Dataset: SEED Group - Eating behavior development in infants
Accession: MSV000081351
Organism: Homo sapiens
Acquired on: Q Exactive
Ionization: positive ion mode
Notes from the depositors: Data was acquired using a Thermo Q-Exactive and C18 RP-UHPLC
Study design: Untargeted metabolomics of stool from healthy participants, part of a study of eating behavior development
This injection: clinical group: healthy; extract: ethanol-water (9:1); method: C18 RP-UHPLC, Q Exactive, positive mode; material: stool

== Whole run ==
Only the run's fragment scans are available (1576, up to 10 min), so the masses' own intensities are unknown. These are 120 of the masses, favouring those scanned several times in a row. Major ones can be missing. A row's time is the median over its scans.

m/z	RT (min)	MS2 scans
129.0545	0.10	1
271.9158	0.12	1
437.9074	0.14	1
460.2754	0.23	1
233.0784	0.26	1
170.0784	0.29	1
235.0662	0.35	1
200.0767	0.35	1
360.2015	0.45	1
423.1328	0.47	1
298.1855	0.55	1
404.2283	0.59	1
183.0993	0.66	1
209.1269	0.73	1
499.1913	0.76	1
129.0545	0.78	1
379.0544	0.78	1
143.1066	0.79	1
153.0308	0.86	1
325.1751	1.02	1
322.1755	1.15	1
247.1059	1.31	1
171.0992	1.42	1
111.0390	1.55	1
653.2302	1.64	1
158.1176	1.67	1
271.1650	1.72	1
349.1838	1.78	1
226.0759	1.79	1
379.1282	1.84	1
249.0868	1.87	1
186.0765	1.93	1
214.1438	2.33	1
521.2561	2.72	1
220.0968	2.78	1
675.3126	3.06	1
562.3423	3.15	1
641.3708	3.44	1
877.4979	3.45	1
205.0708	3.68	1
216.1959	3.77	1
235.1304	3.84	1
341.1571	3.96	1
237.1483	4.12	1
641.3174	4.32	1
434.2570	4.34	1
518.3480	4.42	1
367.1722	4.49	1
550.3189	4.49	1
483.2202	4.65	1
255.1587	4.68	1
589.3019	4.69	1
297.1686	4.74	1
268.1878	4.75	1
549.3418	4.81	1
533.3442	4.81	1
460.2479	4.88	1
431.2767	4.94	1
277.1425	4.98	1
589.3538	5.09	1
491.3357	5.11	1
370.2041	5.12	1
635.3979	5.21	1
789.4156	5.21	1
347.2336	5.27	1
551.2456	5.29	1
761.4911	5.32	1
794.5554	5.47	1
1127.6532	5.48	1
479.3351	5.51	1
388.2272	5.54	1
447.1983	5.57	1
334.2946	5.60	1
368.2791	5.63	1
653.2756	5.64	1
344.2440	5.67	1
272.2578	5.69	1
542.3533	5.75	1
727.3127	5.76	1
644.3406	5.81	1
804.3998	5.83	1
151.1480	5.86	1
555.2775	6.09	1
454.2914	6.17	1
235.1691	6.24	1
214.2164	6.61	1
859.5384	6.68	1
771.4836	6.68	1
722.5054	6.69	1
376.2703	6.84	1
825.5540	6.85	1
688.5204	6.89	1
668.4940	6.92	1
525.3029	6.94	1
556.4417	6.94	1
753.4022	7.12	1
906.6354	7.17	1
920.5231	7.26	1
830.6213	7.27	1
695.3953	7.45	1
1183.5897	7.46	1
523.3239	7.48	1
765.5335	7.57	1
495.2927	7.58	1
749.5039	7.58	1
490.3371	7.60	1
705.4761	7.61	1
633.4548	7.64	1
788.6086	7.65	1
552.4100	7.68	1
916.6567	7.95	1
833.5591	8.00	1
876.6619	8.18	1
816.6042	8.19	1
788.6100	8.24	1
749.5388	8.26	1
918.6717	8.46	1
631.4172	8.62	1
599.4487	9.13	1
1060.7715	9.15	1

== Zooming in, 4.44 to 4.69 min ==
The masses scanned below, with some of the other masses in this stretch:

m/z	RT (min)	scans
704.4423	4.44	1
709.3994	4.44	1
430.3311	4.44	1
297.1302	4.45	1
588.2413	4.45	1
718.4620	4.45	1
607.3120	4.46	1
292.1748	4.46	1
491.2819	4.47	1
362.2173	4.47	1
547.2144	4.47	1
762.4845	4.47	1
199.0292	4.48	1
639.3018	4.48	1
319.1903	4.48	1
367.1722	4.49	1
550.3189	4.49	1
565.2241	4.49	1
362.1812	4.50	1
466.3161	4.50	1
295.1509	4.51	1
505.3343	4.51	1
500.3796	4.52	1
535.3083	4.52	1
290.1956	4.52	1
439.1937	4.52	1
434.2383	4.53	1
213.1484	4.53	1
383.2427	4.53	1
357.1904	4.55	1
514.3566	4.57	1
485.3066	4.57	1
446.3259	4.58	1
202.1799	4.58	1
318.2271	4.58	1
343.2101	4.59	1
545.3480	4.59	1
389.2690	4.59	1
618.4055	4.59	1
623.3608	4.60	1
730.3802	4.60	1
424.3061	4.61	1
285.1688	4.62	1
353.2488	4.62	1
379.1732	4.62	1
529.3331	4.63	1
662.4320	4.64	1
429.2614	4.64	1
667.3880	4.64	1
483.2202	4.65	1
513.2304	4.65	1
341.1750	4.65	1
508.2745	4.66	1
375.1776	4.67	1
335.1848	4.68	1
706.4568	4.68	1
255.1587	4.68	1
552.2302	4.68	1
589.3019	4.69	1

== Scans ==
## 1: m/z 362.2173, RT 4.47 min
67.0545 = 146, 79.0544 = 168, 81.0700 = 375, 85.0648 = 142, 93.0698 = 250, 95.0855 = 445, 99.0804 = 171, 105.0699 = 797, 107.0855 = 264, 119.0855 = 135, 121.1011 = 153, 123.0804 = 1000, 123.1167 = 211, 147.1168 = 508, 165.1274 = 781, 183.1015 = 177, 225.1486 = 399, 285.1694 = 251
C17H32NO7+; most likely C17H28O7 as [M+NH4]+. No structure assigned. Estimated probability 0.99. Likely class: Carboxylic acids and derivatives.
Fragment ions: 67.0545 = C5H7+ | 79.0544 = C6H7+ | 81.0700 = C6H9+ | 85.0648 = C5H9O+ | 93.0698 = C7H9+ | 95.0855 = C7H11+ | 99.0804 = C6H11O+ | 105.0699 = C8H9+ | 107.0855 = C8H11+ | 119.0855 = C9H11+ | 121.1011 = C9H13+ | 123.0804 = C8H11O+ | 123.1167 = C9H15+ | 147.1168 = C11H15+ | 165.1274 = C11H17O+ | 183.1015 = C10H15O3+ | 225.1486 = C13H21O3+ | 285.1694 = C15H25O5+ (loss of C2H7NO2)

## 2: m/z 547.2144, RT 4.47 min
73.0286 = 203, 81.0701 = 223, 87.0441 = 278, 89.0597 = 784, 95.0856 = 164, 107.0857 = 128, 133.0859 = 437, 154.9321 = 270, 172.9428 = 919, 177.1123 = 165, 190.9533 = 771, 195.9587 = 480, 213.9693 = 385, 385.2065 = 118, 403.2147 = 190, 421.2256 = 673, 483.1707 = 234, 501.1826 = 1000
Fragments with one fitting formula: 107.0857 C8H11+, 95.0856 C7H11+, 89.0597 C4H9O2+, 87.0441 C4H7O2+, 81.0701 C6H9+, 73.0286 C3H5O2+. Possible markers: 89.0597 (polyethylene glycol unit).

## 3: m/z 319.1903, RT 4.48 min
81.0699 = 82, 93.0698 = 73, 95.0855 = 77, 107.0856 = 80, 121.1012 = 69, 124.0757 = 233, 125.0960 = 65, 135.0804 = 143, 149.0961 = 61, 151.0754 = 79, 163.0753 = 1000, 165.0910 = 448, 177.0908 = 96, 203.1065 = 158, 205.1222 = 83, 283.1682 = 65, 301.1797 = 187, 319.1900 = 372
Composition C19H27O4+; not identified further. Estimated probability 1.00.
Fragment ions: 81.0699 = C6H9+ | 93.0698 = C7H9+ | 95.0855 = C7H11+ | 107.0856 = C8H11+ | 121.1012 = C9H13+ | 125.0960 = C8H13O+ | 135.0804 = C9H11O+ | 149.0961 = C10H13O+ | 151.0754 = C9H11O2+ | 163.0753 = C10H11O2+ | 165.0910 = C10H13O2+ | 177.0908 = C11H13O2+ | 203.1065 = C13H15O2+ | 205.1222 = C13H17O2+ | 283.1682 = C19H23O2+ (loss of 2 H2O) | 301.1797 = C19H25O3+ (loss of H2O) | 319.1900 = C19H27O4+ precursor

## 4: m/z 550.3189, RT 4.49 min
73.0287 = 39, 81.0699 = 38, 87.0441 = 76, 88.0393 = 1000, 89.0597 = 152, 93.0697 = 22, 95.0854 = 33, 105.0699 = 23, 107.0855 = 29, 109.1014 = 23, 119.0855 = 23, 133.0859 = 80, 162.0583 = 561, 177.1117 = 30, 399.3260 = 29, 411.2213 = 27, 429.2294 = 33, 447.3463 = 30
Candidate ion formulas, none certain: C30H48NO6S+, score 0.22. Fragments with one fitting formula: 89.0597 C4H9O2+, 88.0393 C3H6NO2+, 87.0441 C4H7O2+. Possible markers: 89.0597 (polyethylene glycol unit).

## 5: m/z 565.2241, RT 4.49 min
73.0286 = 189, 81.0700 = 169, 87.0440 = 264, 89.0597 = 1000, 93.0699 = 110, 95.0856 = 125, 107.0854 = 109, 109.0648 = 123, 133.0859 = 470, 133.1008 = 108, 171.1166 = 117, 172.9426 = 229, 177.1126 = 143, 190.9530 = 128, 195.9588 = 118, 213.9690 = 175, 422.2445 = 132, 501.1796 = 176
Fragments with one fitting formula: 171.1166 C13H15+, 109.0648 C7H9O+, 107.0854 C8H11+, 95.0856 C7H11+, 93.0699 C7H9+, 89.0597 C4H9O2+, 87.0440 C4H7O2+, 81.0700 C6H9+, 73.0286 C3H5O2+. Possible markers: 89.0597 (polyethylene glycol unit).

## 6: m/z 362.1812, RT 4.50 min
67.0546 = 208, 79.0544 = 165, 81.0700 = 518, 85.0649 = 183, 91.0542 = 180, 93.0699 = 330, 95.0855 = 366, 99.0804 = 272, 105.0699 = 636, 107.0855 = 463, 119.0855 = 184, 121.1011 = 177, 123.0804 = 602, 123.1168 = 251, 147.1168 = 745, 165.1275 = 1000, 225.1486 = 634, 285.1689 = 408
C16H28NO8+; most likely C16H24O8 as [M+NH4]+. No structure assigned. Estimated probability 0.90. Likely class: Carboxylic acids and derivatives. Another ion of the same compound would help confirm this.
Fragment ions: 67.0546 = C5H7+ | 79.0544 = C6H7+ | 81.0700 = C6H9+ | 85.0649 = C5H9O+ | 91.0542 = C7H7+ | 93.0699 = C7H9+ | 95.0855 = C7H11+ | 99.0804 = C6H11O+ | 105.0699 = C8H9+ | 107.0855 = C8H11+ | 119.0855 = C9H11+ | 121.1011 = C9H13+ | 123.0804 = C8H11O+ | 123.1168 = C9H15+ | 147.1168 = C11H15+ | 165.1275 = C11H17O+ | 225.1486 = C13H21O3+ | 285.1689 = C15H25O5+ (loss of CH3NO3)

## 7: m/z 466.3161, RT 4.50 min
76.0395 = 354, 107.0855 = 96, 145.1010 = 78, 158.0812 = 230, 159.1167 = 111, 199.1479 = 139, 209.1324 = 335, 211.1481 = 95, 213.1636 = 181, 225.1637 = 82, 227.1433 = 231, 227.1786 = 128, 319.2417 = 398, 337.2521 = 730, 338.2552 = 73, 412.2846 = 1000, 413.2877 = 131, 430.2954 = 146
glycocholic acid, C26H43NO6, [M+H]+, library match (level 2). SMILES CC(CCC(=O)NCC(=O)O)C1CCC2C3C(O)CC4CC(O)CCC4(C)C3CC(O)C12C.
Fragment ions: 76.0395 = C2H6NO2+ | 107.0855 = C8H11+ | 145.1010 = C11H13+ | 158.0812 = C7H12NO3+ (piece *C(C)CCC(=O)NCC(=O)O) | 159.1167 = C12H15+ | 199.1479 = C15H19+ | 209.1324 = C16H17+ | 211.1481 = C16H19+ | 213.1636 = C16H21+ | 225.1637 = C17H21+ | 227.1433 = C16H19O+ | 227.1786 = C17H23+ | 319.2417 = C24H31+ | 337.2521 = C24H33O+ | 412.2846 = C26H38NO3+ (loss of 3 H2O) | 430.2954 = C26H40NO4+ (loss of 2 H2O)

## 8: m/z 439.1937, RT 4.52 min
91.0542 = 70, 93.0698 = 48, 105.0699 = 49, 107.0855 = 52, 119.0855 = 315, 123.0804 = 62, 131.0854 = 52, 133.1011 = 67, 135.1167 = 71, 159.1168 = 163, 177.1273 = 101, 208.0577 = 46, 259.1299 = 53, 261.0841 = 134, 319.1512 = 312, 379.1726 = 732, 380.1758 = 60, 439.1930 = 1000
C20H32NaO9+; most likely C20H32O9 as [M+Na]+. No structure assigned. Estimated probability 0.99. Likely class: Carboxylic acids and derivatives.
Fragment ions: 91.0542 = C7H7+ | 93.0698 = C7H9+ | 105.0699 = C8H9+ | 107.0855 = C8H11+ | 119.0855 = C9H11+ | 123.0804 = C8H11O+ | 131.0854 = C10H11+ | 135.1167 = C10H15+ | 159.1168 = C12H15+ | 177.1273 = C12H17O+ | 259.1299 = C14H20NaO3+ | 319.1512 = C16H24NaO5+ | 379.1726 = C18H28NaO7+ (loss of C2H4O2) | 439.1930 = C20H32NaO9+ precursor

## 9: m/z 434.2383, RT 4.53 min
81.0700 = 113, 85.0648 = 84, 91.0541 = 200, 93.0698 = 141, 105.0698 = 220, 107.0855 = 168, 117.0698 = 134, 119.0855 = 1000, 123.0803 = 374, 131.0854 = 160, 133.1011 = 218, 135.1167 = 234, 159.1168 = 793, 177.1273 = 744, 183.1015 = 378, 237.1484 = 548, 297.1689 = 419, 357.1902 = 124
Elutes with scan 8, and together they fit one molecule, C20H32O9, as [M+Na]+ there and [M+NH4]+ here. The ion is then C20H36NO9+.
Fragment ions: 81.0700 = C6H9+ | 85.0648 = C5H9O+ | 91.0541 = C7H7+ | 93.0698 = C7H9+ | 105.0698 = C8H9+ | 107.0855 = C8H11+ | 117.0698 = C9H9+ | 119.0855 = C9H11+ | 123.0803 = C8H11O+ | 131.0854 = C10H11+ | 135.1167 = C10H15+ | 159.1168 = C12H15+ | 177.1273 = C12H17O+ | 183.1015 = C10H15O3+ | 237.1484 = C14H21O3+ | 297.1689 = C16H25O5+ | 357.1902 = C18H29O7+ (loss of C2H7NO2)

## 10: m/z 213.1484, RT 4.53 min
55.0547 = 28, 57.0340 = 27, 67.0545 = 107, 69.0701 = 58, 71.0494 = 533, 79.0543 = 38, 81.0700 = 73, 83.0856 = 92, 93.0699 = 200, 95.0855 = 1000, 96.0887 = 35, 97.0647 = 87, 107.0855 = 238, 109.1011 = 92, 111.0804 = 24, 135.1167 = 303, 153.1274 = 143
Composition C12H21O3+; not identified further. Estimated probability 1.00.
Fragment ions: 67.0545 = C5H7+ | 69.0701 = C5H9+ | 71.0494 = C4H7O+ | 81.0700 = C6H9+ | 83.0856 = C6H11+ | 93.0699 = C7H9+ | 95.0855 = C7H11+ | 97.0647 = C6H9O+ | 107.0855 = C8H11+ | 109.1011 = C8H13+ | 135.1167 = C10H15+ (loss of C2H6O3) | 153.1274 = C10H17O+ (loss of C2H4O2)

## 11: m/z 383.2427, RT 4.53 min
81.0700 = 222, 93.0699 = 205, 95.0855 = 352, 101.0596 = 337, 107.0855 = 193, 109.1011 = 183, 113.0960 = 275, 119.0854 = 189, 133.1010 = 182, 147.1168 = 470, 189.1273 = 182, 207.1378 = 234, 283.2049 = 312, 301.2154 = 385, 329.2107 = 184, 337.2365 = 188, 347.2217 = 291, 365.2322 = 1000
Composition C21H35O6+; not identified further. Estimated probability 0.99.
Fragment ions: 81.0700 = C6H9+ | 93.0699 = C7H9+ | 95.0855 = C7H11+ | 101.0596 = C5H9O2+ | 107.0855 = C8H11+ | 109.1011 = C8H13+ | 113.0960 = C7H13O+ | 119.0854 = C9H11+ | 147.1168 = C11H15+ | 189.1273 = C13H17O+ | 207.1378 = C13H19O2+ | 283.2049 = C20H27O+ | 301.2154 = C20H29O2+ | 329.2107 = C21H29O3+ (loss of 3 H2O) | 337.2365 = C20H33O4+ (loss of CH2O2) | 347.2217 = C21H31O4+ (loss of 2 H2O) | 365.2322 = C21H33O5+ (loss of H2O)

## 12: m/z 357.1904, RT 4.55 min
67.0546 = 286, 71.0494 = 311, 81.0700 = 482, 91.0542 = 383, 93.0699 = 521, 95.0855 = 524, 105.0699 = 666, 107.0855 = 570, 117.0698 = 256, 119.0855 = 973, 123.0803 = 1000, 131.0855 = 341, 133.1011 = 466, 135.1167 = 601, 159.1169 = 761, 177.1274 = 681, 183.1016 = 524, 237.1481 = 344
C18H29O7+; most likely C18H28O7 as [M+H]+. No structure assigned. Estimated probability 0.95.
Fragment ions: 67.0546 = C5H7+ | 71.0494 = C4H7O+ | 81.0700 = C6H9+ | 91.0542 = C7H7+ | 93.0699 = C7H9+ | 95.0855 = C7H11+ | 105.0699 = C8H9+ | 107.0855 = C8H11+ | 117.0698 = C9H9+ | 119.0855 = C9H11+ | 123.0803 = C8H11O+ | 131.0855 = C10H11+ | 135.1167 = C10H15+ | 159.1169 = C12H15+ | 177.1274 = C12H17O+ | 183.1016 = C10H15O3+ | 237.1481 = C14H21O3+

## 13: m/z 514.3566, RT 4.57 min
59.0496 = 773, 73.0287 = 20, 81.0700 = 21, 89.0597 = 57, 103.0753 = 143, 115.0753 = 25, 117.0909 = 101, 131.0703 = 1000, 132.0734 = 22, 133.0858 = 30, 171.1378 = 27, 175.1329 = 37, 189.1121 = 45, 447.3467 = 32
C24H52NO10+; most likely C24H48O10 as [M+NH4]+. No structure assigned. Estimated probability 0.97.
Fragment ions: 59.0496 = C3H7O+ | 89.0597 = C4H9O2+ | 103.0753 = C5H11O2+ | 117.0909 = C6H13O2+ | 131.0703 = C6H11O3+ | 189.1121 = C9H17O4+
Possible structures for C24H48O10 [M+NH4]+ (probability): CC(O)COC(C)COC(C)COC(C)COC(C)COC(C)COC(C)COC(C)C(=O)O (in silico), p=16% | CC(O)COC(C)COC(C)COC(C)C(=O)OC(C)COC(C)COC(C)COC(C)CO, p=8% | CC(O)COC(C)COC(C)COC(C)COC(C)COC(C)COC(C)COCCC(=O)O, p=4% | other, p=72%

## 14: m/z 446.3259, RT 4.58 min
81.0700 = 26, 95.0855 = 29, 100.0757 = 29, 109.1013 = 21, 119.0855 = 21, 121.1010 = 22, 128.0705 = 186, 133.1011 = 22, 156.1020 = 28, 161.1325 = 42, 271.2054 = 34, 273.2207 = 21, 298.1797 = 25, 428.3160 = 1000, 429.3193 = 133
Composition C27H44NO4+; not identified further. Estimated probability 1.00.
Fragment ions: 128.0705 = C6H10NO2+ | 161.1325 = C12H17+ | 428.3160 = C27H42NO3+ (loss of H2O)

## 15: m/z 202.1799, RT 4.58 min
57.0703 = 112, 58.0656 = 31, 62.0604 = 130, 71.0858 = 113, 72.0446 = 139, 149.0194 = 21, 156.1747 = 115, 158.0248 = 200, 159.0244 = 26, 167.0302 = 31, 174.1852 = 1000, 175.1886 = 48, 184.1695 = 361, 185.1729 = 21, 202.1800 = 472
C11H24NO2+; most likely C11H23NO2 as [M+H]+. No structure assigned. Estimated probability 0.99. Likely class: Carboxylic acids and derivatives.
Fragment ions: 57.0703 = C4H9+ | 62.0604 = C2H8NO+ | 71.0858 = C5H11+ | 72.0446 = C3H6NO+ | 156.1747 = C10H22N+ (loss of CH2O2) | 174.1852 = C10H24NO+ (loss of CO) | 184.1695 = C11H22NO+ (loss of H2O) | 202.1800 = C11H24NO2+ precursor
Possible structures for C11H23NO2 [M+H]+ (probability): CCCCCCCCN(C=O)CCO (in silico), p=19% | other, p=81%

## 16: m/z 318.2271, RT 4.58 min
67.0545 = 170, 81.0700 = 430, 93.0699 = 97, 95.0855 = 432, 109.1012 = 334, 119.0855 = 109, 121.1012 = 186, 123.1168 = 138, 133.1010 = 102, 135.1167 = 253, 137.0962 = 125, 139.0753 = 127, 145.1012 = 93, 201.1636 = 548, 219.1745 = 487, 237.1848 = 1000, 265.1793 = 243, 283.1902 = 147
C16H32NO5+; most likely C16H28O5 as [M+NH4]+. No structure assigned. Estimated probability 0.98.
Fragment ions: 67.0545 = C5H7+ | 81.0700 = C6H9+ | 93.0699 = C7H9+ | 95.0855 = C7H11+ | 109.1012 = C8H13+ | 119.0855 = C9H11+ | 121.1012 = C9H13+ | 123.1168 = C9H15+ | 135.1167 = C10H15+ | 137.0962 = C9H13O+ | 139.0753 = C8H11O2+ | 145.1012 = C11H13+ | 201.1636 = C15H21+ | 219.1745 = C15H23O+ | 237.1848 = C15H25O2+ | 265.1793 = C16H25O3+ (loss of 2 H2O + NH3) | 283.1902 = C16H27O4+ (loss of H2O + NH3)

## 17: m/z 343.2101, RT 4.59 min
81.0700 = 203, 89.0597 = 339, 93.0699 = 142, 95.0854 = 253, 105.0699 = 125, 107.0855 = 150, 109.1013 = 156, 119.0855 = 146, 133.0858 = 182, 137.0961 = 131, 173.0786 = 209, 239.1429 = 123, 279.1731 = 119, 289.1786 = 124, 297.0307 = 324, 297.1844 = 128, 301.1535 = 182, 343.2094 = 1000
Best ion formula, uncertain: C18H31O6+. A better scan would help confirm this. Estimated probability 0.83.
Fragment ions: 81.0700 = C6H9+ | 89.0597 = C4H9O2+ | 93.0699 = C7H9+ | 95.0854 = C7H11+ | 105.0699 = C8H9+ | 107.0855 = C8H11+ | 109.1013 = C8H13+ | 119.0855 = C9H11+ | 137.0961 = C9H13O+ | 239.1429 = C17H19O+ | 289.1786 = C18H25O3+ (loss of 3 H2O) | 343.2094 = C18H31O6+ precursor

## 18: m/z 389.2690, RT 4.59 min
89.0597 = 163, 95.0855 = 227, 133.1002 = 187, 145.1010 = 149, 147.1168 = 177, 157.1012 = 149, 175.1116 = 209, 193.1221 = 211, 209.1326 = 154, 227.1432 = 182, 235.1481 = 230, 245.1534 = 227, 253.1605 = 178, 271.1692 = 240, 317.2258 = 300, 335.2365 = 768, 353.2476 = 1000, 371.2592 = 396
Composition C24H37O4+; not identified further. Estimated probability 1.00. Likely class: Steroids and steroid derivatives.
Fragment ions: 95.0855 = C7H11+ | 145.1010 = C11H13+ | 147.1168 = C11H15+ | 157.1012 = C12H13+ | 175.1116 = C12H15O+ | 193.1221 = C12H17O2+ | 209.1326 = C16H17+ | 227.1432 = C16H19O+ | 245.1534 = C16H21O2+ | 271.1692 = C18H23O2+ | 317.2258 = C24H29+ | 335.2365 = C24H31O+ (loss of 3 H2O) | 353.2476 = C24H33O2+ (loss of 2 H2O) | 371.2592 = C24H35O3+ (loss of H2O)

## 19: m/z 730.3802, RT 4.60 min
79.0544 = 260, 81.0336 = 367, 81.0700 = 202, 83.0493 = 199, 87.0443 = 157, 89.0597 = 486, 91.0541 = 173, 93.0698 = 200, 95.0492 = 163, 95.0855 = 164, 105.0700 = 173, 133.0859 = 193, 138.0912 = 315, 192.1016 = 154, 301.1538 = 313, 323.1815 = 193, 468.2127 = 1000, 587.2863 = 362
Fragments with one fitting formula: 105.0700 C8H9+, 95.0855 C7H11+, 95.0492 C6H7O+, 93.0698 C7H9+, 91.0541 C7H7+, 89.0597 C4H9O2+, 87.0443 C4H7O2+, 83.0493 C5H7O+, 81.0700 C6H9+, 81.0336 C5H5O+, 79.0544 C6H7+. Possible markers: 91.0541 (benzyl or tropylium), 89.0597 (polyethylene glycol unit).

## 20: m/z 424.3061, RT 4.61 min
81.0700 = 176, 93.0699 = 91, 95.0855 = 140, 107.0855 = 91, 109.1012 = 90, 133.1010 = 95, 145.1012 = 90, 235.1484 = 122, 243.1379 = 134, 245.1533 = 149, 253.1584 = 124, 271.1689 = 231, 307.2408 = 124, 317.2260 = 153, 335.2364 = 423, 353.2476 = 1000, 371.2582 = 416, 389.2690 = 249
[M+NH4]+ of C24H38O5; best candidate, uncertain: 7-Ketodeoxycholic acid, CC(CCC(=O)O)C1CCC2C3C(=O)CC4CC(O)CCC4(C)C3CC(O)C12C. Estimated probability 0.64.
Fragment ions: 81.0700 = C6H9+ | 93.0699 = C7H9+ | 95.0855 = C7H11+ | 107.0855 = C8H11+ | 109.1012 = C8H13+ | 145.1012 = C11H13+ | 307.2408 = C23H31+ | 335.2364 = C24H31O+ | 353.2476 = C24H33O2+ | 371.2582 = C24H35O3+ (loss of 2 H2O + NH3) | 389.2690 = C24H37O4+ (loss of H2O + NH3)
Possible structures for C24H38O5 [M+NH4]+ (probability): 7-Ketodeoxycholic acid, CC(CCC(=O)O)C1CCC2C3C(=O)CC4CC(O)CCC4(C)C3CC(O)C12C, p=64% | other, p=36%

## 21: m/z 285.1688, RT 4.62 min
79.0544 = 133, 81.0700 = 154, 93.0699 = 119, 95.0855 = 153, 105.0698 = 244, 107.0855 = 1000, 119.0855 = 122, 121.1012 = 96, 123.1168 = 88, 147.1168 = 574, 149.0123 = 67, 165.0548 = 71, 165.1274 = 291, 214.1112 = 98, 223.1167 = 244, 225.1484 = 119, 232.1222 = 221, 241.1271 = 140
C15H25O5+; most likely C15H24O5 as [M+H]+. No structure assigned. Estimated probability 0.92.
Fragment ions: 79.0544 = C6H7+ | 81.0700 = C6H9+ | 93.0699 = C7H9+ | 95.0855 = C7H11+ | 105.0698 = C8H9+ | 107.0855 = C8H11+ | 119.0855 = C9H11+ | 121.1012 = C9H13+ | 123.1168 = C9H15+ | 147.1168 = C11H15+ | 165.1274 = C11H17O+ | 225.1484 = C13H21O3+ (loss of C2H4O2)

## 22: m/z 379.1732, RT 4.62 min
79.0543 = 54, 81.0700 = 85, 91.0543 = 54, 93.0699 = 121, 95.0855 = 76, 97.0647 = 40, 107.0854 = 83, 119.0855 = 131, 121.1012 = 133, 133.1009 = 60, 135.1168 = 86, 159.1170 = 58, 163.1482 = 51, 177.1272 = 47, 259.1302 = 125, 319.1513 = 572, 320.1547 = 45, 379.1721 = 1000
Comes out with scan 12, and the two masses fit one molecule, C18H28O7, as [M+H]+ there and [M+Na]+ here. So this ion is probably C18H28NaO7+.
Fragment ions: 79.0543 = C6H7+ | 81.0700 = C6H9+ | 91.0543 = C7H7+ | 93.0699 = C7H9+ | 95.0855 = C7H11+ | 97.0647 = C6H9O+ | 107.0854 = C8H11+ | 119.0855 = C9H11+ | 121.1012 = C9H13+ | 135.1168 = C10H15+ | 159.1170 = C12H15+ | 163.1482 = C12H19+ | 177.1272 = C12H17O+ | 259.1302 = C14H20NaO3+ | 319.1513 = C16H24NaO5+ (loss of C2H4O2) | 379.1721 = C18H28NaO7+ precursor

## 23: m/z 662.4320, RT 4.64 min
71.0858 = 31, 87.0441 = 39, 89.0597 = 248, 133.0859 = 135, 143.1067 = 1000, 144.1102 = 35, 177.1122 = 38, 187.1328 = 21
[M+NH4]+ of C30H60O14, probably CCCCCC(=O)OCCOCCOCCOCCOCCOCCOCCOCCOCCOCCOCCOCCO. Estimated probability 0.74. Likely class: Fatty Acyls.
Fragment ions: 89.0597 = C4H9O2+ (piece *CCOCCO) | 143.1067 = C8H15O2+ (piece *CCOC(=O)CCCCC)
Possible structures for C30H60O14 [M+NH4]+ (probability): CCCCCC(=O)OCCOCCOCCOCCOCCOCCOCCOCCOCCOCCOCCOCCO, p=74% | other, p=26%

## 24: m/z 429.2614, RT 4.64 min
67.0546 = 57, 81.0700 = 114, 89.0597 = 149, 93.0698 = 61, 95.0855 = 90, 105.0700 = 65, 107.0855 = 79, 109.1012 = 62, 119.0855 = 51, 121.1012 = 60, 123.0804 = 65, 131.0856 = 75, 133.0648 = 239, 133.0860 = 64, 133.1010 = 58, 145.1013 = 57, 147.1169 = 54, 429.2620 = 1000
Elutes with scan 20, and together they fit one molecule, C24H38O5, as [M+NH4]+ there and [M+Na]+ here. From this scan alone: Fragments with one fitting formula: 147.1169 C11H15+, 145.1013 C11H13+, 131.0856 C10H11+, 123.0804 C8H11O+, 121.1012 C9H13+, 119.0855 C9H11+, 109.1012 C8H13+, 107.0855 C8H11+, 105.0700 C8H9+, 95.0855 C7H11+, 93.0698 C7H9+, 89.0597 C4H9O2+, 81.0700 C6H9+, 67.0546 C5H7+. Possible markers: 89.0597 (polyethylene glycol unit).

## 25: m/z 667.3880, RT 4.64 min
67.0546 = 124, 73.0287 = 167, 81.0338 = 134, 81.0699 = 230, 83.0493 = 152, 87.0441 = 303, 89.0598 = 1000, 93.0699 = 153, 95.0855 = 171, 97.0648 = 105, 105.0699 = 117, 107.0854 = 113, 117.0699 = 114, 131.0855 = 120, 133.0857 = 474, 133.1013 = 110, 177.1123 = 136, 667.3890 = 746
Comes out with scan 23, and the two masses fit one molecule, C30H60O14, as [M+NH4]+ there and [M+Na]+ here. [M+Na]+ of C30H60O14; best candidate, uncertain: CCCCCC(=O)OCCOCCOCCOCCOCCOCCOCCOCCOCCOCCOCCOCCO. Another ion of the same compound would help confirm this. Estimated probability 0.55.
Fragment ions: 67.0546 = C5H7+ | 73.0287 = C3H5O2+ | 81.0338 = C5H5O+ | 81.0699 = C6H9+ | 83.0493 = C5H7O+ | 87.0441 = C4H7O2+ | 89.0598 = C4H9O2+ | 93.0699 = C7H9+ | 95.0855 = C7H11+ | 97.0648 = C6H9O+ | 105.0699 = C8H9+ | 107.0854 = C8H11+ | 117.0699 = C9H9+ | 131.0855 = C10H11+ | 177.1123 = C8H17O4+ | 667.3890 = C30H60NaO14+ precursor

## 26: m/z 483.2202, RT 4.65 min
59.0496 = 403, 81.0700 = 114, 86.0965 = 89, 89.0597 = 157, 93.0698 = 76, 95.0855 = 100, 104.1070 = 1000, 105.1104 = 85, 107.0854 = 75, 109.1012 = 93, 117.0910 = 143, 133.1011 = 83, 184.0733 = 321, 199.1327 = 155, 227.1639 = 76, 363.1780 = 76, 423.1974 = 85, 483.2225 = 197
Fragments with one fitting formula: 117.0910 C6H13O2+, 109.1012 C8H13+, 107.0854 C8H11+, 104.1070 C5H14NO+, 95.0855 C7H11+, 93.0698 C7H9+, 89.0597 C4H9O2+, 86.0965 C5H12N+, 81.0700 C6H9+, 59.0496 C3H7O+. Possible markers: 104.1070 (choline), 89.0597 (polyethylene glycol unit).

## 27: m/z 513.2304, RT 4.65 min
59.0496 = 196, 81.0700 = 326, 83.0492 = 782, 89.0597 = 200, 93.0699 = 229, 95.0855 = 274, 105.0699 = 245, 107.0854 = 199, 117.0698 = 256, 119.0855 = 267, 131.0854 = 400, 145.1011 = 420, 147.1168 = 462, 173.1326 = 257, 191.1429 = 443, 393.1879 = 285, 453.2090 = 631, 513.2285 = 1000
C23H38NaO11+; most likely C23H38O11 as [M+Na]+. No structure assigned. Another ion of the same compound would help confirm this. Estimated probability 0.83.
Fragment ions: 59.0496 = C3H7O+ | 81.0700 = C6H9+ | 83.0492 = C5H7O+ | 89.0597 = C4H9O2+ | 93.0699 = C7H9+ | 95.0855 = C7H11+ | 105.0699 = C8H9+ | 107.0854 = C8H11+ | 117.0698 = C9H9+ | 119.0855 = C9H11+ | 131.0854 = C10H11+ | 145.1011 = C11H13+ | 147.1168 = C11H15+ | 173.1326 = C13H17+ | 191.1429 = C13H19O+ | 393.1879 = C19H30NaO7+ | 453.2090 = C21H34NaO9+ (loss of C2H4O2) | 513.2285 = C23H38NaO11+ precursor

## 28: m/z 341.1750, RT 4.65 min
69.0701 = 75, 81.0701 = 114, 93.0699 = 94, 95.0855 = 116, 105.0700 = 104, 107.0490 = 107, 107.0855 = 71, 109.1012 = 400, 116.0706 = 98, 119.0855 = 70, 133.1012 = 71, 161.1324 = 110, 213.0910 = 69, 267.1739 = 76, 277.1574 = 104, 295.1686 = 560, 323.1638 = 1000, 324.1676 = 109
C21H25O4+; most likely C21H24O4 as [M+H]+. No structure assigned. Estimated probability 0.72.
Fragment ions: 69.0701 = C5H9+ | 81.0701 = C6H9+ | 93.0699 = C7H9+ | 95.0855 = C7H11+ | 105.0700 = C8H9+ | 107.0490 = C7H7O+ | 107.0855 = C8H11+ | 109.1012 = C8H13+ | 119.0855 = C9H11+ | 161.1324 = C12H17+ | 213.0910 = C14H13O2+ | 267.1739 = C19H23O+ (loss of C2H2O3) | 277.1574 = C20H21O+ (loss of CH2O2 + H2O) | 295.1686 = C20H23O2+ (loss of CH2O2) | 323.1638 = C21H23O3+ (loss of H2O)

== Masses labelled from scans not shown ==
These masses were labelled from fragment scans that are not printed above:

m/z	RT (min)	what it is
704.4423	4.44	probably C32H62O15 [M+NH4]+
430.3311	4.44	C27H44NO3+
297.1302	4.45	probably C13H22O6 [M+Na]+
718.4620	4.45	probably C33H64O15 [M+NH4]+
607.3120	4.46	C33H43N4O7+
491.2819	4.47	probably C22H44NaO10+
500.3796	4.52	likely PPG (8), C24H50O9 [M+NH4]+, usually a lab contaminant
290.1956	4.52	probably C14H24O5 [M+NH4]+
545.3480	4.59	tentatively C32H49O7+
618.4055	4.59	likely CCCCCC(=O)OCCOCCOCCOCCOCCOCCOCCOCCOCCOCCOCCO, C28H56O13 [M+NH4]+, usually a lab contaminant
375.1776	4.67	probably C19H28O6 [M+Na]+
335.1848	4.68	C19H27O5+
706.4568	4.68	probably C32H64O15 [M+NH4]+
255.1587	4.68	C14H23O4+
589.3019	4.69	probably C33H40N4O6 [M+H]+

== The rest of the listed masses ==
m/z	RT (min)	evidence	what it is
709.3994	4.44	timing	probably [M+Na]+ of the molecule that gives 704.4423 (C32H62O15)
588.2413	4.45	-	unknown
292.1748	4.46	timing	probably [M+NH4]+ of the molecule that gives 297.1302 (C13H22O6)
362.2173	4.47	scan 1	probably C17H28O7 [M+NH4]+
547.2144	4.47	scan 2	unknown
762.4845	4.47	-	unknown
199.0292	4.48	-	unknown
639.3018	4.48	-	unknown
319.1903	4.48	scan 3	C19H27O4+
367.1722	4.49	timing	probably [M+Na]+ of the molecule that gives 362.2173 (C17H28O7)
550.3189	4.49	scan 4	unknown
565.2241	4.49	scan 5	unknown
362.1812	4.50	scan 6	probably C16H24O8 [M+NH4]+
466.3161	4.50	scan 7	putatively glycocholic acid, C26H43NO6 [M+H]+
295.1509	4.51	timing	probably [M+Na]+ of the molecule that gives 290.1956 (C14H24O5)
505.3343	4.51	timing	probably [M+Na]+ of the molecule that gives 500.3796 (likely PPG (8)), usually a lab contaminant
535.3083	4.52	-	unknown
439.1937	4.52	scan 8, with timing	probably [M+Na]+ of the molecule that gives 434.2383 (C20H32O9)
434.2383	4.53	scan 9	probably C20H32O9 [M+NH4]+
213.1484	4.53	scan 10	C12H21O3+
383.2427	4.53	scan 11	C21H35O6+
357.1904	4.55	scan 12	probably C18H28O7 [M+H]+
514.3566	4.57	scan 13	probably C24H48O10 [M+NH4]+
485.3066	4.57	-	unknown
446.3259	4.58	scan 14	C27H44NO4+
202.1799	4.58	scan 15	probably C11H23NO2 [M+H]+
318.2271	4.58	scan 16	probably C16H28O5 [M+NH4]+
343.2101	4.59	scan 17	tentatively C18H31O6+
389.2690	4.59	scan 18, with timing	probably [M+H-H2O]+ of the molecule that gives 424.3061 (tentatively 7-Ketodeoxycholic acid)
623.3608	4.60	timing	probably [M+Na]+ of the molecule that gives 618.4055 (likely CCCCCC(=O)OCCOCCOCCOCCOCCOCCOCCOCCOCCOCCOCCO), usually a lab contaminant
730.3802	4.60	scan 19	unknown
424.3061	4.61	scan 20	tentatively 7-Ketodeoxycholic acid, C24H38O5 [M+NH4]+
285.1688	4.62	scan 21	probably C15H24O5 [M+H]+
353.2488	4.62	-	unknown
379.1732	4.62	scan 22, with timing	probably [M+Na]+ of the molecule that gives 357.1904 (C18H28O7)
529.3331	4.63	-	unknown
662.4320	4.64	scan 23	likely CCCCCC(=O)OCCOCCOCCOCCOCCOCCOCCOCCOCCOCCOCCOCCO, C30H60O14 [M+NH4]+, usually a lab contaminant
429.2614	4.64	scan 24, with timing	probably [M+Na]+ of the molecule that gives 424.3061 (tentatively 7-Ketodeoxycholic acid)
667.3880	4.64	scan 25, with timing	probably [M+Na]+ of the molecule that gives 662.4320 (C30H60O14), usually a lab contaminant
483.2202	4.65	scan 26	unknown
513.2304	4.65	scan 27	probably C23H38O11 [M+Na]+
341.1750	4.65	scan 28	probably C21H24O4 [M+H]+
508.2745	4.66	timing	probably [M+NH4]+ of the molecule that gives 513.2304 (C23H38O11)
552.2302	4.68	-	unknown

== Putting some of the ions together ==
- At 4.44 min, 2 masses probably come from one molecule, C32H62O15: 704.4423 [M+NH4]+ and 709.3994 [M+Na]+.
- At 4.45 min, 2 masses probably come from one molecule, C13H22O6: 297.1302 [M+Na]+ and 292.1748 [M+NH4]+.
- At 4.47 min, 2 masses probably come from one molecule, C17H28O7: 362.2173 [M+NH4]+ and 367.1722 [M+Na]+.
- At 4.52 min, 2 masses probably come from one molecule, likely PPG (8) (C24H50O9), usually a lab contaminant: 500.3796 [M+NH4]+ and 505.3343 [M+Na]+.
- At 4.52 min, 2 masses probably come from one molecule, C14H24O5: 290.1956 [M+NH4]+ and 295.1509 [M+Na]+.
- At 4.53 min, 2 masses probably come from one molecule, C20H32O9: 434.2383 [M+NH4]+ and 439.1937 [M+Na]+.
- At 4.55 min, 2 masses probably come from one molecule, C18H28O7: 357.1904 [M+H]+ and 379.1732 [M+Na]+.
- At 4.59 min, 2 masses probably come from one molecule, likely CCCCCC(=O)OCCOCCOCCOCCOCCOCCOCCOCCOCCOCCOCCO (C28H56O13), usually a lab contaminant: 618.4055 [M+NH4]+ and 623.3608 [M+Na]+.
- At 4.61 min, 3 masses probably come from one molecule, tentatively 7-Ketodeoxycholic acid (C24H38O5): 424.3061 [M+NH4]+, 429.2614 [M+Na]+ and 389.2690 [M+H-H2O]+.
- At 4.64 min, 2 masses probably come from one molecule, likely CCCCCC(=O)OCCOCCOCCOCCOCCOCCOCCOCCOCCOCCOCCOCCO (C30H60O14), usually a lab contaminant: 662.4320 [M+NH4]+ and 667.3880 [M+Na]+.
- At 4.65 min, 2 masses probably come from one molecule, C23H38O11: 513.2304 [M+Na]+ and 508.2745 [M+NH4]+.